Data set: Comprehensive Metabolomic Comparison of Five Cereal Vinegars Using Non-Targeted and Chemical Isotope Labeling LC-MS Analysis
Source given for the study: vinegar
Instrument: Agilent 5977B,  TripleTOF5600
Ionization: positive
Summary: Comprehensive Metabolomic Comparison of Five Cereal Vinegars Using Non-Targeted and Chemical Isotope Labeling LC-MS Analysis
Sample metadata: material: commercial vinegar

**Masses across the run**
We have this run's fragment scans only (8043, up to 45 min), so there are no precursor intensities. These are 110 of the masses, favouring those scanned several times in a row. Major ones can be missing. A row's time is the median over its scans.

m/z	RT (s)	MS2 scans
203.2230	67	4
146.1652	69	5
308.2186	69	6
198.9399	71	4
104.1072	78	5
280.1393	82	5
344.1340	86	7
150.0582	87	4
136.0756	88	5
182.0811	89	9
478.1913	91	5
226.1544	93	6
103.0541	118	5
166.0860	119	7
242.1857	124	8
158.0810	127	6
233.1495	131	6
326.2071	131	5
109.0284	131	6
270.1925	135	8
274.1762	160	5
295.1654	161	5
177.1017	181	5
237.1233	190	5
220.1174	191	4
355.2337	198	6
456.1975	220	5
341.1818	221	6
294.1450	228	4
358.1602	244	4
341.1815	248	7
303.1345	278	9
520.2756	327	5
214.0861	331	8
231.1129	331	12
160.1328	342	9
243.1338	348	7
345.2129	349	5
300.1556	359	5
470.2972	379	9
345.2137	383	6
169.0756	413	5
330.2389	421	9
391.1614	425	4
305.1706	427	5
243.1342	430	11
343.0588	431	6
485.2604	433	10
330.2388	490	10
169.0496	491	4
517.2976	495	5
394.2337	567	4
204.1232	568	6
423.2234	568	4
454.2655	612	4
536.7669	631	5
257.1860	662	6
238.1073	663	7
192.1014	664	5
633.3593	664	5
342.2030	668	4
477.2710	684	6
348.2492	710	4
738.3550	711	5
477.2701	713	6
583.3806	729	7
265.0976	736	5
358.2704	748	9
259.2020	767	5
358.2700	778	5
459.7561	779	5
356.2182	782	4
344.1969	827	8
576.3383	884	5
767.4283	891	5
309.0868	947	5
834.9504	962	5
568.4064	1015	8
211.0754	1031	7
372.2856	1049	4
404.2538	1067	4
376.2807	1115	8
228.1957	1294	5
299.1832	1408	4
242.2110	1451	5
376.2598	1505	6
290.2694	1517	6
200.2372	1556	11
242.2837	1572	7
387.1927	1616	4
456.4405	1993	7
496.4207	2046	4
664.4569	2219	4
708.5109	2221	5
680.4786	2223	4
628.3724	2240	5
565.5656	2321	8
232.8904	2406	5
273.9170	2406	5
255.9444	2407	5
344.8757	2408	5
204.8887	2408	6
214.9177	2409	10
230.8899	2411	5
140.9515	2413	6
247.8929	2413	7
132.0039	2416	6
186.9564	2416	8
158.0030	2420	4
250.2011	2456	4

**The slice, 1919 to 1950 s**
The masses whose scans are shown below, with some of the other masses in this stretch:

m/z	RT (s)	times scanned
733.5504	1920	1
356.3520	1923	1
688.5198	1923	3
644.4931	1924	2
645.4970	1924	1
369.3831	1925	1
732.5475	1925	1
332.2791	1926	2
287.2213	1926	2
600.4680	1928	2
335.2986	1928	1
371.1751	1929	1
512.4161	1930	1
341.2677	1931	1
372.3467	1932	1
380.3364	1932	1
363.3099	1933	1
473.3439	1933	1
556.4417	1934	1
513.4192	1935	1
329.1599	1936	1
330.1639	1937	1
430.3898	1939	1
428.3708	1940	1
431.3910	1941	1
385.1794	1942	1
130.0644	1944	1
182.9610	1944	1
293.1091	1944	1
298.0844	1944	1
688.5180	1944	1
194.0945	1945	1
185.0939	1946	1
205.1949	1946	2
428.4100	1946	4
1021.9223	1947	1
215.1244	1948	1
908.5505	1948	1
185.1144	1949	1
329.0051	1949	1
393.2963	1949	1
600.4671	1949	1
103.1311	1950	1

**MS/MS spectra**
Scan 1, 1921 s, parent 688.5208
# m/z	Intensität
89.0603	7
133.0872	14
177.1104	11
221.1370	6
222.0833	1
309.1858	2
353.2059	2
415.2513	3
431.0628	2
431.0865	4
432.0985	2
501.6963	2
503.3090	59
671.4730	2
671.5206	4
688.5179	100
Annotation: Likely formula C34H70O12 ([M+NH4]+, ion C34H74NO12+). A better scan would help confirm this. Estimated probability 0.90.
Possible structures for C34H70O12 [M+NH4]+ (probability): CCCCCCCCCCCCOCCOCCOCCOCCOCCOCCOCCOCCOCCOCCOCCO 0.23 | other 0.77
Peak formulas, by exact mass: m/z 89.0603 C4H9O2+ | m/z 503.3090 C22H47O12+ (C12H27N lost) | m/z 688.5179 C34H74NO12+ (precursor)

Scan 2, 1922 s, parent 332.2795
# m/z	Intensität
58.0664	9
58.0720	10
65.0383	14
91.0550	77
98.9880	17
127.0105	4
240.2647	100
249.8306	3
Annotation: By mass alone: 91.0550 C7H7+, 65.0383 C5H5+. Possible markers: 91.0550 (benzyl or tropylium).

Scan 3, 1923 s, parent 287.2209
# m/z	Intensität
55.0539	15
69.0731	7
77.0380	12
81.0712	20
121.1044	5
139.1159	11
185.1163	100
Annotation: By mass alone: 77.0380 C6H5+, 55.0539 C4H7+.

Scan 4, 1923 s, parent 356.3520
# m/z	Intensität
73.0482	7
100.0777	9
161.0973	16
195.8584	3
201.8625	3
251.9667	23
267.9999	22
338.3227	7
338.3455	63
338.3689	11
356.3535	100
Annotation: Tentative composition C22H46NO2+.

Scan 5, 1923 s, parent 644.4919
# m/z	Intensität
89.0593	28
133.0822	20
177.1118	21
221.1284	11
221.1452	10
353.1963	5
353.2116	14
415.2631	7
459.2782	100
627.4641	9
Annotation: [M+NH4]+ of C32H66O11; a weak lead is CCCCCCCCCCCCOCCOCCOCCOCCOCCOCCOCCOCCOCCOCCO or something close to it. Estimated probability 0.50.
Possible structures for C32H66O11 [M+NH4]+ (probability): CCCCCCCCCCCCOCCOCCOCCOCCOCCOCCOCCOCCOCCOCCO 0.35 | CCCCCCCCCCC(C)OCCOCCOCCOCCOCCOCCOCCOCCOCCOCCO (in silico) 0.03 | other 0.62
Peak formulas, by exact mass: m/z 89.0593 C4H9O2+ | m/z 177.1118 C8H17O4+ | m/z 353.1963 C19H29O6+ | m/z 459.2782 C20H43O11+ (C12H27N lost)

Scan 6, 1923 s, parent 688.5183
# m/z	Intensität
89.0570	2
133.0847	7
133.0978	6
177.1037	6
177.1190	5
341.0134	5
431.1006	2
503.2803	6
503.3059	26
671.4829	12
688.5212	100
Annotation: Composition C34H74NO12+; not identified further. A better scan would help confirm this.

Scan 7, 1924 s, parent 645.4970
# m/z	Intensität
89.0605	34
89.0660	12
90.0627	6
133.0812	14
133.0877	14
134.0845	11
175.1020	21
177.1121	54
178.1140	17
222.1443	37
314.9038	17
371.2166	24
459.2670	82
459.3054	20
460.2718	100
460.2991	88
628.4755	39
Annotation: Composition C32H70NO11+; not identified further. What was isolated is the M+1 isotope of that ion.

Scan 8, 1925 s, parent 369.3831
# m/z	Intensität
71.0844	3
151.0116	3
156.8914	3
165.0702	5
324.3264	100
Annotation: Likely formula C23H48N2O ([M+H]+, ion C23H49N2O+). Estimated probability 0.83.
Possible structures for C23H48N2O [M+H]+ (probability): Stearamidopropyl dimethylamine, CCCCCCCCCCCCCCCCCC(=O)NCCCN(C)C 0.45 | N-[4-(dimethylamino)butyl]heptadecanamide, CCCCCCCCCCCCCCCCC(=O)NCCCCN(C)C 0.07 | N-[3-(dimethylamino)propyl]-16-methylheptadecanamide, CC(C)CCCCCCCCCCCCCCC(=O)NCCCN(C)C 0.05 | other 0.43
Peak formulas, by exact mass: m/z 324.3264 C21H42NO+ (C2H7N lost)

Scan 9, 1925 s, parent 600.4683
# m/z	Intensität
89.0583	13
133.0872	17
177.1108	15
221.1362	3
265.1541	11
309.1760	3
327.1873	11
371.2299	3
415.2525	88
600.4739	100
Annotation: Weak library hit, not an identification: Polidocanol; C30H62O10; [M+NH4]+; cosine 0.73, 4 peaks.

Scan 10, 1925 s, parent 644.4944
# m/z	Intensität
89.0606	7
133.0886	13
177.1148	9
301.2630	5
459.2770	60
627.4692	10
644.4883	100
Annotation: Neutral losses: NH3 to 627.4692. By mass alone: 89.0606 C4H9O2+.

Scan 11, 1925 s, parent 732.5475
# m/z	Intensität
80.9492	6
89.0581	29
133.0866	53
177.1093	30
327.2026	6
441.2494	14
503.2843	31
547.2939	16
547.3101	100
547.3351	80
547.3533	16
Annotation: Tentative composition C36H78NO13+. A better scan would help confirm this.

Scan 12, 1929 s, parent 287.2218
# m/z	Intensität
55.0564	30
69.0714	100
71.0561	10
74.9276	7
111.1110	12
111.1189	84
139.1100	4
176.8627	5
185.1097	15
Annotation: Tentative composition C16H31O4+. Another ion of the same compound would help confirm this. Some main peaks are unassigned, so the spectrum may be mixed.

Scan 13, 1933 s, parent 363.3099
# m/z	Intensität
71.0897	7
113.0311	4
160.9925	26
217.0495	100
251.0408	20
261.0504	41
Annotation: Tentative composition C20H43O5+. Another ion of the same compound would help confirm this. Some main peaks are unassigned, so the spectrum may be mixed.

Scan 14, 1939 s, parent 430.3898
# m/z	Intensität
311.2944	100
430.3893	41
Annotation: Composition C25H52NO4+; not identified further. A better scan would help confirm this. Estimated probability 0.92.
Peak formulas, by exact mass: m/z 311.2944 C20H39O2+ (C5H13NO2 lost) | m/z 430.3893 C25H52NO4+ (precursor)

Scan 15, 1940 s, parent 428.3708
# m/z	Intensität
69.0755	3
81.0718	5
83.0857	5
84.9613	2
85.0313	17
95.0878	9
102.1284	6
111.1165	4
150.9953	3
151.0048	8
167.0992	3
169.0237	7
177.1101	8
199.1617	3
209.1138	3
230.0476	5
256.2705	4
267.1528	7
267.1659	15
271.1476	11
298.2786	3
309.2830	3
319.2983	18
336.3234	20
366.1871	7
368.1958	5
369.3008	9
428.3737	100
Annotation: By mass alone: 111.1165 C8H15+, 102.1284 C6H16N+, 83.0857 C6H11+.

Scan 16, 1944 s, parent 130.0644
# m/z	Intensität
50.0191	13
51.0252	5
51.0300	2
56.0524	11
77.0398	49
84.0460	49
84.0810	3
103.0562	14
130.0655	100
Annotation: Tentative composition C9H8N+. A better scan would help confirm this.

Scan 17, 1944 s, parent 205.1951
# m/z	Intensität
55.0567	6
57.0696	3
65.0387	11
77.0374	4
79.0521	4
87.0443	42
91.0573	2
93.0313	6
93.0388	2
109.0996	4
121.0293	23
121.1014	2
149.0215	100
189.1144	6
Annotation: Tentative composition C15H25+. The call may need more than this one scan. Some main peaks are unassigned, so the spectrum may be mixed.

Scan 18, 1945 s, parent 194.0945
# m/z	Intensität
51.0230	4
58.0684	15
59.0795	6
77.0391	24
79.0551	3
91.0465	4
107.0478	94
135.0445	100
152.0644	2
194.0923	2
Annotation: Likely formula C9H11N3O2 ([M+H]+, ion C9H12N3O2+). Estimated probability 0.87.
Possible structures for C9H11N3O2 [M+H]+ (probability): 4-[(diaminomethylideneamino)methyl]benzoic acid, NC(N)=NCc1ccc(C(=O)O)cc1 0.11 | other 0.89
Peak formulas, by exact mass: m/z 51.0230 C4H3+ (C5H9N3O2 lost) | m/z 77.0391 C6H5+ (C3H7N3O2 lost) | m/z 107.0478 C5H5N3+• | m/z 135.0445 C8H7O2+ (CH5N3 lost) | m/z 194.0923 C9H12N3O2+ (precursor)

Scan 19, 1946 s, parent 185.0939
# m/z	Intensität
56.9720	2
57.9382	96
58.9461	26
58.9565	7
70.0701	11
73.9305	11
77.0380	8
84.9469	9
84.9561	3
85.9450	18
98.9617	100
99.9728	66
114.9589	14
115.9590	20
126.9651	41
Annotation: Likely inorganic or metal-containing ion. Estimated probability 0.80.

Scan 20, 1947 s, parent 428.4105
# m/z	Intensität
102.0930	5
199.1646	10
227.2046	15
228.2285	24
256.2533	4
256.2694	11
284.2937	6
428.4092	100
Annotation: Composition C26H54NO3+; not identified further. A better scan would help confirm this.

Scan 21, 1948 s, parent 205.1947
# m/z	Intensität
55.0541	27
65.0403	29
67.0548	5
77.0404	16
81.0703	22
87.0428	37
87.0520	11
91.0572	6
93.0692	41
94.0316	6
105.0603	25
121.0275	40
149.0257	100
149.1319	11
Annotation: Composition C15H25+; not identified further. Some main peaks are unassigned, so the spectrum may be mixed.

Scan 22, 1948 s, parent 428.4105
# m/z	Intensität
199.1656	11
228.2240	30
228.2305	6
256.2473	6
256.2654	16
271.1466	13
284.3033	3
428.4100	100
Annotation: Composition C26H54NO3+; not identified further. A better scan would help confirm this.

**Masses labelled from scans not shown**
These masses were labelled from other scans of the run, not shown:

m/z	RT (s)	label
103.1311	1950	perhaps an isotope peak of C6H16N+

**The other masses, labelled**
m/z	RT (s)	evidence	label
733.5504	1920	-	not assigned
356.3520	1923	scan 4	tentatively C22H46NO2+
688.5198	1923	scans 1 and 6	probably C34H70O12 [M+NH4]+
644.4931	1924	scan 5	tentatively CCCCCCCCCCCCOCCOCCOCCOCCOCCOCCOCCOCCOCCOCCO or an isomer, C32H66O11 [M+NH4]+, usually a lab contaminant
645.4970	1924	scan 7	perhaps an isotope peak of C32H70NO11+
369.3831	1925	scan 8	probably C23H48N2O [M+H]+
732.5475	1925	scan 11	tentatively C36H78NO13+
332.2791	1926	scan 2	not assigned
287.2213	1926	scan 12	tentatively C16H31O4+ (the spectrum may be mixed)
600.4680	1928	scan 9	not assigned
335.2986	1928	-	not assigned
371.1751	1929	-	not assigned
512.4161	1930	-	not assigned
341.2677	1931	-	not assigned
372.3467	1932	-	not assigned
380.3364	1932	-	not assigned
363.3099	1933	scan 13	tentatively C20H43O5+ (the spectrum may be mixed)
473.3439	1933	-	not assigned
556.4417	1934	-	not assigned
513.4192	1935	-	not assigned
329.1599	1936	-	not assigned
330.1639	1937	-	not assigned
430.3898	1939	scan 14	probably C25H52NO4+
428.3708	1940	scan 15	not assigned
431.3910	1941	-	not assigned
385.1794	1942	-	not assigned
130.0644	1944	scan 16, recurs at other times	tentatively C9H8N+ (perhaps background, or a peak's tail)
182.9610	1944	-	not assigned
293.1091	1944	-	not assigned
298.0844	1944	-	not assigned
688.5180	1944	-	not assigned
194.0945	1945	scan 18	probably C9H11N3O2 [M+H]+
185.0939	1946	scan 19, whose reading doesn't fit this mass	not assigned
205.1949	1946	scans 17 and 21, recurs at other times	tentatively C15H25+ (the spectrum may be mixed) (perhaps background, or a peak's tail)
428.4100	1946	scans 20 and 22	probably C26H54NO3+
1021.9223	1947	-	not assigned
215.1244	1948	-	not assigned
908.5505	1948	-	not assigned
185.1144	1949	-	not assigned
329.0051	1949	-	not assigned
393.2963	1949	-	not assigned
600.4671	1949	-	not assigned